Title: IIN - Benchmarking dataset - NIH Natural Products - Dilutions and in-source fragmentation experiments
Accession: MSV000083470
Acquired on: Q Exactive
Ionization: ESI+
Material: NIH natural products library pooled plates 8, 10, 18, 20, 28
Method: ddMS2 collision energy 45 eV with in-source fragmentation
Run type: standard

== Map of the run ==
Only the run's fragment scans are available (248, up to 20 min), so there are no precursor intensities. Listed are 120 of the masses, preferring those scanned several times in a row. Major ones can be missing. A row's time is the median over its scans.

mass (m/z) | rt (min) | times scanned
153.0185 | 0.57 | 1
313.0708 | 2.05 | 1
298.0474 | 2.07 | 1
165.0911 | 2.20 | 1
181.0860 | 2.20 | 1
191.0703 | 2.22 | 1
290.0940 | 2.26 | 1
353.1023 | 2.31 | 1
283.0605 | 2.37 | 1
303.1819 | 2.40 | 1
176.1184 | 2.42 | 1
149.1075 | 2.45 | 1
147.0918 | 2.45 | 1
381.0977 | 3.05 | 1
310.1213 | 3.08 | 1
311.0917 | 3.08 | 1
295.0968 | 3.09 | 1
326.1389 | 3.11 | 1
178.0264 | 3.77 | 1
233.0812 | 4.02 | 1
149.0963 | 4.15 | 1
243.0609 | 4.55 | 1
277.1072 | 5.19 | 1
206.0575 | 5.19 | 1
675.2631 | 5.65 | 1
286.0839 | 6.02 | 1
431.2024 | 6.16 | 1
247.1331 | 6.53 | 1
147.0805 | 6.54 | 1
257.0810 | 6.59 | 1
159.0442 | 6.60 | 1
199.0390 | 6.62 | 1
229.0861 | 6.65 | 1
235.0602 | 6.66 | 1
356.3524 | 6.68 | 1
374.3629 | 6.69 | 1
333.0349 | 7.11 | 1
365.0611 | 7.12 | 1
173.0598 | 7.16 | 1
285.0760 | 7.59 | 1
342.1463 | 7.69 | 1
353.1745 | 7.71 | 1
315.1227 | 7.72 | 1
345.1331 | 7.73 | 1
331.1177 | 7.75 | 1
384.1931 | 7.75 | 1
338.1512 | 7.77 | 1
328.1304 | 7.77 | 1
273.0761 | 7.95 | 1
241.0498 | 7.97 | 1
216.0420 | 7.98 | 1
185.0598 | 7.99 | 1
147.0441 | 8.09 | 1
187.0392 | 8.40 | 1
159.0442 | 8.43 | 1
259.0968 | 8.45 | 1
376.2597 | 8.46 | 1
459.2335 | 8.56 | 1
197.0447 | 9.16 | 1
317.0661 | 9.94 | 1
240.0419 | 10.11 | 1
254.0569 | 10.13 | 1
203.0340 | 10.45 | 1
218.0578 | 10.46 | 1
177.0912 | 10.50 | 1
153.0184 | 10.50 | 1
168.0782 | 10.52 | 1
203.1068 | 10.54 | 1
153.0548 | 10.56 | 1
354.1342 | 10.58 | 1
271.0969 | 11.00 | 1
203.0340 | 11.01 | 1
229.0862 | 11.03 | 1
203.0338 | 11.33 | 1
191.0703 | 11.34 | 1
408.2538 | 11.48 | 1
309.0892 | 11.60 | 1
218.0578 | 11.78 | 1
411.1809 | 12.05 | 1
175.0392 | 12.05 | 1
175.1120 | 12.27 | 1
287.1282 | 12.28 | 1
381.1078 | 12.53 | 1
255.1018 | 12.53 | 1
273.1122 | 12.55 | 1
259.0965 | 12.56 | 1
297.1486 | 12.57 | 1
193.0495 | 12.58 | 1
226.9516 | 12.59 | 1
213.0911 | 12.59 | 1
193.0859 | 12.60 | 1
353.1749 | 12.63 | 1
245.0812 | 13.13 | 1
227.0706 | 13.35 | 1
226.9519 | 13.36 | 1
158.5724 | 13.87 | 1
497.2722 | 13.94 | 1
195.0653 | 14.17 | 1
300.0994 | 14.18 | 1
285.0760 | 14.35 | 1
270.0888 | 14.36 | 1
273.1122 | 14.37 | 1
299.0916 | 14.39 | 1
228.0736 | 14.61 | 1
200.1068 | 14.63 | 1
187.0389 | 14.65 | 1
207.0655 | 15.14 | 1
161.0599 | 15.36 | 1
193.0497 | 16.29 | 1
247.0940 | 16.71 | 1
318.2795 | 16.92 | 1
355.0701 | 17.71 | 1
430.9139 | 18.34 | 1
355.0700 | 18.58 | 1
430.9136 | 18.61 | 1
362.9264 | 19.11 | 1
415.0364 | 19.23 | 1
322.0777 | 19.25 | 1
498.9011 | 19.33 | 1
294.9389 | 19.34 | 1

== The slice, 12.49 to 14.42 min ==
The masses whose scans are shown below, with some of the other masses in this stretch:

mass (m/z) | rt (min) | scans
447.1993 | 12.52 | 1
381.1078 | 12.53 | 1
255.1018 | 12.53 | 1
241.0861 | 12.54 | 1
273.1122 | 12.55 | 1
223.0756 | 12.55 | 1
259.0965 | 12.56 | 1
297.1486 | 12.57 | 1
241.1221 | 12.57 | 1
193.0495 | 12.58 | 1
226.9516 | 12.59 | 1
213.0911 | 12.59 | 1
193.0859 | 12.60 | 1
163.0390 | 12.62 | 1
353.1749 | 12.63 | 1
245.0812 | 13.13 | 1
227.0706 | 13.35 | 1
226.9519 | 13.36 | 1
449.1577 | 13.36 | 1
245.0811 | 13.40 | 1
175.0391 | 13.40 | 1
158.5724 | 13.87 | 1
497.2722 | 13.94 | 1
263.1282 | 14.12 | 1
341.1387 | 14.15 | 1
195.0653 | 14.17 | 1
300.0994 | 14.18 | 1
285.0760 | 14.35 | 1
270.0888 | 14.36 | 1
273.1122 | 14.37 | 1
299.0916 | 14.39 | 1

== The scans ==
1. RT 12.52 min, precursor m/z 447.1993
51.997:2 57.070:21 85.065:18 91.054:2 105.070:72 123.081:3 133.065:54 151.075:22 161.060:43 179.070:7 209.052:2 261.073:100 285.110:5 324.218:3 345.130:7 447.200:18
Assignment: Putatively Didrovaltrate (C22H32O8, [M+Na]+): CC(=O)OC1CC2C(COC(=O)CC(C)C)=COC(OC(=O)CC(C)C)C2C12CO2. Belongs to Prenol lipids.
Peaks:
  m/z 447.200 precursor
  m/z 261.073 C12H14NaO5+
  m/z 161.060 C10H9O2+
  m/z 151.075 C9H11O2+
  m/z 133.065 C9H9O+
  m/z 105.070 C8H9+
  m/z 85.065 C5H9O+
  m/z 57.070 C4H9+

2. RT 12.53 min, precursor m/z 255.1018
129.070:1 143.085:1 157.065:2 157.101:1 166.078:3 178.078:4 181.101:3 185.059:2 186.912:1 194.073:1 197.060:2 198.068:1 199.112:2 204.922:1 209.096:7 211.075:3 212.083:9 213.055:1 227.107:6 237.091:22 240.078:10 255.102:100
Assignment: Ion formula C16H15O3+; adduct and structure open. Estimated probability 1.00.
Peaks:
  m/z 255.102 precursor
  m/z 240.078 C15H12O3+•
  m/z 237.091 C16H13O2+ (loss of H2O)
  m/z 227.107 C15H15O2+ (loss of CO)
  m/z 213.055 C13H9O3+ (loss of C3H6)
  m/z 212.083 C14H12O2+•
  m/z 211.075 C14H11O2+ (loss of C2H4O)
  m/z 209.096 C15H13O+ (loss of CH2O2)
  m/z 199.112 C14H15O+ (loss of C2O2)
  m/z 197.060 C13H9O2+ (loss of C3H6O)
  m/z 185.059 C12H9O2+ (loss of C4H6O)
  m/z 181.101 C14H13+ (loss of C2H2O3)
  m/z 178.078 C14H10+•
  m/z 166.078 C13H10+•
  m/z 157.101 C12H13+ (loss of C4H2O3)
  m/z 157.065 C11H9O+ (loss of C5H6O2)
  m/z 143.085 C11H11+
  m/z 129.070 C10H9+

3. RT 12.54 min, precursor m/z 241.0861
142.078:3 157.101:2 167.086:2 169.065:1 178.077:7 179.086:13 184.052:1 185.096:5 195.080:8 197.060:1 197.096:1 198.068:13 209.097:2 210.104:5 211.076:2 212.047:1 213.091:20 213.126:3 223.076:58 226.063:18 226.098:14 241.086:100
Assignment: Ion formula C15H13O3+; adduct and structure open. Estimated probability 1.00.
Peaks:
  m/z 241.086 precursor
  m/z 226.063 C14H10O3+•
  m/z 223.076 C15H11O2+ (loss of H2O)
  m/z 213.091 C14H13O2+ (loss of CO)
  m/z 211.076 C14H11O2+ (loss of CH2O)
  m/z 198.068 C13H10O2+•
  m/z 195.080 C14H11O+ (loss of CH2O2)
  m/z 185.096 C13H13O+ (loss of C2O2)
  m/z 179.086 C14H11+ (loss of CH2O3)
  m/z 178.077 C14H10+•

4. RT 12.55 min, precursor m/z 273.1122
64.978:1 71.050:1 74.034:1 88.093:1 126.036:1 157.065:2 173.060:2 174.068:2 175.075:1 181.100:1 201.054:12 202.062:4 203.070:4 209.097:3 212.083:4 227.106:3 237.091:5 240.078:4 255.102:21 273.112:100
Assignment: Ion C16H17O4+, likely [M+H]+ of C16H16O4; structure open. Estimated probability 0.93.
Peaks:
  m/z 273.112 precursor
  m/z 255.102 C16H15O3+ (loss of H2O)
  m/z 240.078 C15H12O3+•
  m/z 237.091 C16H13O2+ (loss of 2 H2O)
  m/z 227.106 C15H15O2+ (loss of CH2O2)
  m/z 212.083 C14H12O2+•
  m/z 209.097 C15H13O+ (loss of CH2O2 + H2O)
  m/z 203.070 C12H11O3+ (loss of C4H6O)
  m/z 202.062 C12H10O3+•
  m/z 201.054 C12H9O3+ (loss of C4H8O)
  m/z 181.100 C14H13+ (loss of C2H4O4)
  m/z 175.075 C11H11O2+ (loss of C5H6O2)
  m/z 173.060 C11H9O2+
  m/z 157.065 C11H9O+
  m/z 71.050 C4H7O+

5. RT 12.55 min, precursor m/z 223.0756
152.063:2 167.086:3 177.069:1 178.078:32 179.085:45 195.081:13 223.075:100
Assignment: Ion formula C15H11O2+; adduct and structure open. Estimated probability 1.00.
Peaks:
  m/z 223.075 precursor
  m/z 195.081 C14H11O+ (loss of CO)
  m/z 179.085 C14H11+ (loss of CO2)
  m/z 178.078 C14H10+•
  m/z 167.086 C13H11+ (loss of C2O2)

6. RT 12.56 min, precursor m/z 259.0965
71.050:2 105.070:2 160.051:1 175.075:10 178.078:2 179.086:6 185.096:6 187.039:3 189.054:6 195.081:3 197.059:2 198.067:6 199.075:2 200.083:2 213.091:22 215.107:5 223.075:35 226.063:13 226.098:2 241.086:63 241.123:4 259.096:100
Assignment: Ion formula C15H15O4+; adduct and structure open. Estimated probability 1.00.
Peaks:
  m/z 259.096 precursor
  m/z 241.086 C15H13O3+ (loss of H2O)
  m/z 226.063 C14H10O3+•
  m/z 223.075 C15H11O2+ (loss of 2 H2O)
  m/z 215.107 C14H15O2+ (loss of CO2)
  m/z 213.091 C14H13O2+ (loss of CH2O2)
  m/z 195.081 C14H11O+ (loss of CH2O2 + H2O)
  m/z 189.054 C11H9O3+ (loss of C4H6O)
  m/z 187.039 C11H7O3+ (loss of C4H8O)
  m/z 185.096 C13H13O+ (loss of C2H2O3)
  m/z 179.086 C14H11+ (loss of CH4O4)
  m/z 175.075 C11H11O2+ (loss of C4H4O2)

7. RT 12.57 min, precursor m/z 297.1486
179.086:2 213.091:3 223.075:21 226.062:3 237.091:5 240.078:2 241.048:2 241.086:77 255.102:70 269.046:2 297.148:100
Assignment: Ion formula C19H21O3+; adduct and structure open. Estimated probability 1.00. Class: Coumarins and derivatives.
Peaks:
  m/z 297.148 precursor
  m/z 255.102 C16H15O3+ (loss of C3H6)
  m/z 241.086 C15H13O3+ (loss of C4H8)
  m/z 237.091 C16H13O2+ (loss of C3H8O)
  m/z 223.075 C15H11O2+ (loss of C4H10O)

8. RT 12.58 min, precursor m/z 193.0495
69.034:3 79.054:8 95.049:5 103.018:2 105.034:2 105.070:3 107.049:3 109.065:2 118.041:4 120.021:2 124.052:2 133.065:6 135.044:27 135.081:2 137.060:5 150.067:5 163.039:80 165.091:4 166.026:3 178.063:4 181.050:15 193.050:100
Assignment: Ion formula C10H9O4+; adduct and structure open. Estimated probability 1.00.
Peaks:
  m/z 193.050 precursor
  m/z 163.039 C9H7O3+ (loss of CH2O)
  m/z 137.060 C8H9O2+ (loss of C2O2)
  m/z 135.044 C8H7O2+ (loss of C2H2O2)
  m/z 105.070 C8H9+ (loss of C2O4)
  m/z 95.049 C6H7O+ (loss of C4H2O3)
  m/z 79.054 C6H7+

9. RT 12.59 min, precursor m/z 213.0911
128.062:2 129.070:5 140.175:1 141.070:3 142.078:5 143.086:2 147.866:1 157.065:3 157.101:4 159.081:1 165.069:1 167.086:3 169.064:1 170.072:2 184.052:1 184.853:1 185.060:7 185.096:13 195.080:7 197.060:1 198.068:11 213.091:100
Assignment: Ion formula C14H13O2+; adduct and structure open. Estimated probability 1.00.
Peaks:
  m/z 213.091 precursor
  m/z 198.068 C13H10O2+•
  m/z 197.060 C13H9O2+ (loss of CH4)
  m/z 195.080 C14H11O+ (loss of H2O)
  m/z 185.096 C13H13O+ (loss of CO)
  m/z 185.060 C12H9O2+ (loss of C2H4)
  m/z 184.052 C12H8O2+•
  m/z 170.072 C12H10O+•
  m/z 169.064 C12H9O+ (loss of C2H4O)
  m/z 167.086 C13H11+ (loss of CH2O2)
  m/z 165.069 C13H9+ (loss of CH4O2)
  m/z 159.081 C11H11O+ (loss of C3H2O)
  m/z 157.101 C12H13+ (loss of C2O2)
  m/z 157.065 C11H9O+ (loss of C3H4O)
  m/z 143.086 C11H11+ (loss of C3H2O2)
  m/z 142.078 C11H10+•
  m/z 141.070 C11H9+ (loss of C3H4O2)
  m/z 129.070 C10H9+ (loss of C4H4O2)
  m/z 128.062 C10H8+•

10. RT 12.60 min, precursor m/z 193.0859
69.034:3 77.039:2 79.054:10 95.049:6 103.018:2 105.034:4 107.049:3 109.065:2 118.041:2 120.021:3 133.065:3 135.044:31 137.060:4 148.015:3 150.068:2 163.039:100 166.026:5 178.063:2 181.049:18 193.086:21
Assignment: Ion formula C11H13O3+; adduct and structure open. Estimated probability 1.00.
Peaks:
  m/z 193.086 precursor
  m/z 163.039 C9H7O3+ (loss of C2H6)
  m/z 135.044 C8H7O2+ (loss of C3H6O)
  m/z 95.049 C6H7O+ (loss of C5H6O2)
  m/z 79.054 C6H7+

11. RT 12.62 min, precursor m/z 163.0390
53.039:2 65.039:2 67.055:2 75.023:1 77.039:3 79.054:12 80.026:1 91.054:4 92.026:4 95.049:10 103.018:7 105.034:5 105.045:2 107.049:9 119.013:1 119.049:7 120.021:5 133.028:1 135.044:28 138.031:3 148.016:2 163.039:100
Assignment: Ion formula C9H7O3+; adduct and structure open. Estimated probability 1.00.
Peaks:
  m/z 163.039 precursor
  m/z 138.031 C7H6O3+•
  m/z 135.044 C8H7O2+ (loss of CO)
  m/z 120.021 C7H4O2+•
  m/z 119.049 C8H7O+ (loss of CO2)
  m/z 107.049 C7H7O+ (loss of C2O2)
  m/z 105.034 C7H5O+ (loss of C2H2O2)
  m/z 92.026 C6H4O+•
  m/z 91.054 C7H7+ (loss of C2O3)
  m/z 79.054 C6H7+ (loss of C3O3)
  m/z 77.039 C6H5+ (loss of C3H2O3)
  m/z 65.039 C5H5+ (loss of C4H2O3)

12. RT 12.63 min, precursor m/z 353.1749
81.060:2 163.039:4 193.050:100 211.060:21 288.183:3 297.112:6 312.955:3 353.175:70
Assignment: Ion C22H25O4+, likely [M+H]+ of C22H24O4; structure open. Estimated probability 0.72.
Peaks:
  m/z 353.175 precursor
  m/z 297.112 C18H17O4+ (loss of C4H8)
  m/z 193.050 C10H9O4+

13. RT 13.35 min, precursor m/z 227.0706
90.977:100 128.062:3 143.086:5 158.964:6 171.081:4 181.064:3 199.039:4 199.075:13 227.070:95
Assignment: Ion formula C14H11O3+; adduct and structure open.

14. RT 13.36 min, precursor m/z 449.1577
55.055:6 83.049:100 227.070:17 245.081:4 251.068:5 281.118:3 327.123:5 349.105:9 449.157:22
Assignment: Ion C24H26NaO7+, likely [M+Na]+ of C24H26O7; structure open. Estimated probability 1.00. Class: Coumarins and derivatives.
Peaks:
  m/z 449.157 precursor
  m/z 349.105 C19H18NaO5+
  m/z 327.123 C19H19O5+
  m/z 251.068 C14H12NaO3+
  m/z 245.081 C14H13O4+
  m/z 227.070 C14H11O3+
  m/z 83.049 C5H7O+
  m/z 55.055 C4H7+
Chance of each structure for C24H26O7 [M+Na]+:
  CC=C(C)C(=O)OC1c2c(ccc3ccc(=O)oc23)OC(C)(C)C1OC(=O)C(C)=CC (17%)
  CC(C)=CC(=O)OC1c2c(ccc3ccc(=O)oc23)OC(C)(C)C1OC(=O)C=C(C)C (13%)
  Calipteryxin, CC=C(C)C(=O)OC1C(OC(=O)C=C(C)C)c2c(ccc3ccc(=O)oc23)OC1(C)C (10%)
  Decursidin, CC(C)=CC(=O)OC1c2cc3ccc(=O)oc3cc2OC(C)(C)C1OC(=O)C=C(C)C (4%)
  CCC=CC(=O)OC1c2c(ccc3ccc(=O)oc23)OC(C)(C)C1OC(=O)C=CCC (4%)
  other (52%)

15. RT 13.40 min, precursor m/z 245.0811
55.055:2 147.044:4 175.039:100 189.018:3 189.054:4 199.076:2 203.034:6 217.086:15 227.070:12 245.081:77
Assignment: Ion C14H13O4+, likely [M+H]+ of C14H12O4; structure open. Estimated probability 0.73. Class: Coumarins and derivatives.
Peaks:
  m/z 245.081 precursor
  m/z 227.070 C14H11O3+ (loss of H2O)
  m/z 217.086 C13H13O3+ (loss of CO)
  m/z 203.034 C11H7O4+ (loss of C3H6)
  m/z 189.054 C11H9O3+ (loss of C3H4O)
  m/z 175.039 C10H7O3+ (loss of C4H6O)
  m/z 147.044 C9H7O2+ (loss of C5H6O2)

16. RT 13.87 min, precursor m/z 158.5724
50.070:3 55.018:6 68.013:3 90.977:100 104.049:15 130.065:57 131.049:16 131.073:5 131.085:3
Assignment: Unknown.

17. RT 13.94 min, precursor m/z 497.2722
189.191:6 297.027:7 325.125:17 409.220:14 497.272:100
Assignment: Tentative composition C24H42NaO9+. Estimated probability 0.89. Class: Saccharolipids.
Peaks:
  m/z 497.272 precursor
  m/z 409.220 C20H34NaO7+ (loss of C4H8O2)
  m/z 325.125 C14H22NaO7+
Chance of each structure for C24H42O9 [M+Na]+:
  CCCCCCCCCC(=O)OC1C(OC(=O)C(C)C)C(O)OC(CO)C1OC(=O)C(C)C (8%)
  CC(C)CCCCCCC(=O)OC1C(OC(=O)C(C)C)C(O)OC(CO)C1OC(=O)C(C)C (5%)
  other (87%)

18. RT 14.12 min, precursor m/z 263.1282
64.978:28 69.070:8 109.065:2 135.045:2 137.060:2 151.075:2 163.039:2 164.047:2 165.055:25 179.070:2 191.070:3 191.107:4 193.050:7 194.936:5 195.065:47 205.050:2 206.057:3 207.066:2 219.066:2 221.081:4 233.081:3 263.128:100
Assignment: Ion formula C15H19O4+; adduct and structure open. Estimated probability 1.00.
Peaks:
  m/z 263.128 precursor
  m/z 233.081 C13H13O4+ (loss of C2H6)
  m/z 221.081 C12H13O4+ (loss of C3H6)
  m/z 205.050 C11H9O4+ (loss of C4H10)
  m/z 195.065 C10H11O4+ (loss of C5H8)
  m/z 193.050 C10H9O4+ (loss of C5H10)
  m/z 191.107 C12H15O2+ (loss of C3H4O2)
  m/z 191.070 C11H11O3+ (loss of C4H8O)
  m/z 165.055 C9H9O3+ (loss of C6H10O)
  m/z 151.075 C9H11O2+
  m/z 137.060 C8H9O2+
  m/z 69.070 C5H9+
Chance of each structure for C15H18O4 [M+H]+:
  3-Deoxyzinnolide, COc1c(C)c(OCC=C(C)C)cc2c1COC2=O (15%)
  other (85%)

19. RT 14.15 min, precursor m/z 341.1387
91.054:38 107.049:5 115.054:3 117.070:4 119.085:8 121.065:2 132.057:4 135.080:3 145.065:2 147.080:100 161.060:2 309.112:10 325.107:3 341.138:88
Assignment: Ion formula C20H21O5+; adduct and structure open. Estimated probability 0.99.
Peaks:
  m/z 341.138 precursor
  m/z 309.112 C19H17O4+ (loss of CH4O)
  m/z 147.080 C10H11O+
  m/z 119.085 C9H11+
  m/z 117.070 C9H9+
  m/z 107.049 C7H7O+
  m/z 91.054 C7H7+

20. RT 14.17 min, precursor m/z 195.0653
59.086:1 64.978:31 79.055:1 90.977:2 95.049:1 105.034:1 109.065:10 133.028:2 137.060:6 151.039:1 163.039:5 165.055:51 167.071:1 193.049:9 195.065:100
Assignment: Ion formula C10H11O4+; adduct and structure open. Estimated probability 0.98.
Peaks:
  m/z 195.065 precursor
  m/z 165.055 C9H9O3+ (loss of CH2O)
  m/z 163.039 C9H7O3+ (loss of CH4O)
  m/z 137.060 C8H9O2+ (loss of C2H2O2)
  m/z 109.065 C7H9O+ (loss of C3H2O3)
Chance of each structure for C10H10O4 [M+H]+:
  6-methoxy-7-methyl-1,3-benzodioxole-5-carbaldehyde, COc1c(C=O)cc2c(c1C)OCO2 (9%)
  2-(7-methoxy-1,3-benzodioxol-5-yl)ethenol, COc1cc(C=CO)cc2c1OCO2 (5%)
  other (86%)

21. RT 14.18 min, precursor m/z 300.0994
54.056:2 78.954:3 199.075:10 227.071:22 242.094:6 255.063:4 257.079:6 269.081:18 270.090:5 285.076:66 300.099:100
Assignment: Candidate ion formulas, none certain: C18H15NNaO2+, score 0.10.

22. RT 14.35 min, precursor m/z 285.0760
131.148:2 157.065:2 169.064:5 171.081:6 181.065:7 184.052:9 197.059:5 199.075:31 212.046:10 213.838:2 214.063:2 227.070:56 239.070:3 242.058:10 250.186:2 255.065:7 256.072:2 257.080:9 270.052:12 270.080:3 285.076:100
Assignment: Ion C16H13O5+, likely [M+H]+ of C16H12O5; structure open. Estimated probability 0.75.
Peaks:
  m/z 285.076 precursor
  m/z 270.052 C15H10O5+•
  m/z 257.080 C15H13O4+ (loss of CO)
  m/z 255.065 C15H11O4+ (loss of CH2O)
  m/z 242.058 C14H10O4+•
  m/z 239.070 C15H11O3+ (loss of CH2O2)
  m/z 227.070 C14H11O3+ (loss of C2H2O2)
  m/z 212.046 C13H8O3+•
  m/z 199.075 C13H11O2+ (loss of C3H2O3)
  m/z 197.059 C13H9O2+ (loss of C3H4O3)
  m/z 184.052 C12H8O2+•
  m/z 181.065 C13H9O+
  m/z 171.081 C12H11O+
  m/z 169.064 C12H9O+
  m/z 157.065 C11H9O+

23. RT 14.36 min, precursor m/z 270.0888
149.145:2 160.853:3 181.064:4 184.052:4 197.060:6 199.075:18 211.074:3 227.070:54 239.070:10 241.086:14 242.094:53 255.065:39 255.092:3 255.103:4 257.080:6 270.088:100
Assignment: Tentative composition C14H12N3O3+.

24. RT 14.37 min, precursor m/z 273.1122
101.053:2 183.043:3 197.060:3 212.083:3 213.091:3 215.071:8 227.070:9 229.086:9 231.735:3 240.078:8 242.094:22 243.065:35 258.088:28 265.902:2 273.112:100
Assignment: Ion C16H17O4+, likely [M+H]+ of C16H16O4; structure open. Estimated probability 0.86.
Peaks:
  m/z 273.112 precursor
  m/z 258.088 C15H14O4+•
  m/z 243.065 C14H11O4+ (loss of C2H6)
  m/z 242.094 C15H14O3+•
  m/z 240.078 C15H12O3+•
  m/z 229.086 C14H13O3+ (loss of C2H4O)
  m/z 227.070 C14H11O3+ (loss of C2H6O)
  m/z 215.071 C13H11O3+ (loss of C3H6O)
  m/z 213.091 C14H13O2+ (loss of C2H4O2)
  m/z 197.060 C13H9O2+ (loss of C3H8O2)

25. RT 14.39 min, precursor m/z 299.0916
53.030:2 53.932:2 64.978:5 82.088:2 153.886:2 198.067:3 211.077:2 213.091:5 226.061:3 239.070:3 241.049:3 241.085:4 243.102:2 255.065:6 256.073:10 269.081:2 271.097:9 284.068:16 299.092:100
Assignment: Ion formula C17H15O5+; adduct and structure open. Estimated probability 0.99.
Peaks:
  m/z 299.092 precursor
  m/z 284.068 C16H12O5+•
  m/z 271.097 C16H15O4+ (loss of CO)
  m/z 269.081 C16H13O4+ (loss of CH2O)
  m/z 256.073 C15H12O4+•
  m/z 255.065 C15H11O4+ (loss of C2H4O)
  m/z 243.102 C15H15O3+ (loss of C2O2)
  m/z 241.049 C14H9O4+ (loss of C3H6O)
  m/z 239.070 C15H11O3+ (loss of C2H4O2)
  m/z 213.091 C14H13O2+ (loss of C3H2O3)
  m/z 198.067 C13H10O2+•

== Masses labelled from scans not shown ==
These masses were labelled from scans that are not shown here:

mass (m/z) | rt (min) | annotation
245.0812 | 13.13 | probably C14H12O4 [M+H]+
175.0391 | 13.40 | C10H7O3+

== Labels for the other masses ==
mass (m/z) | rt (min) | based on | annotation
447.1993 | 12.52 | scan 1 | putatively Didrovaltrate, C22H32O8 [M+Na]+
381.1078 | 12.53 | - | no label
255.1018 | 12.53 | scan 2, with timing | probably [M+H-H2O]+ of the molecule that gives 273.1122 (C16H16O4)
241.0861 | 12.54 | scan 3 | C15H13O3+
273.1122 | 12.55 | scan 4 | probably C16H16O4 [M+H]+
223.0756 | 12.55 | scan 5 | C15H11O2+
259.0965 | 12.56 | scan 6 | C15H15O4+
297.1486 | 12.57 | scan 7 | C19H21O3+
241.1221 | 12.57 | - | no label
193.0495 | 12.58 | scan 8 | C10H9O4+
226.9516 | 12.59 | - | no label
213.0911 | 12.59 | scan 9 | C14H13O2+
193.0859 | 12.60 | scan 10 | C11H13O3+
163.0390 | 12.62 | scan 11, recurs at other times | C9H7O3+ (perhaps background, or a peak's tail)
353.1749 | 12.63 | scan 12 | probably C22H24O4 [M+H]+
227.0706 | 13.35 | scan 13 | probably C14H11O3+
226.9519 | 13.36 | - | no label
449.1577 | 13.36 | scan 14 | probably C24H26O7 [M+Na]+
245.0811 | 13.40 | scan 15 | probably C14H12O4 [M+H]+
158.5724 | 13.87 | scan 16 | no label
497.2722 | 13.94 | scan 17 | tentatively C24H42NaO9+
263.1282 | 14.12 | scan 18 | C15H19O4+
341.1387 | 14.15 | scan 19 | C20H21O5+
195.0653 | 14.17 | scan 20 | C10H11O4+
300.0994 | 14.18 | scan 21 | no label
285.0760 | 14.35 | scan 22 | probably C16H12O5 [M+H]+
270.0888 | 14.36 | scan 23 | tentatively C14H12N3O3+
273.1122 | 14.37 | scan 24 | probably C16H16O4 [M+H]+
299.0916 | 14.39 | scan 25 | C17H15O5+

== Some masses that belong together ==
- At 12.55 min, 2 masses probably come from one molecule, C16H16O4: 273.1122 [M+H]+ and 255.1018 [M+H-H2O]+.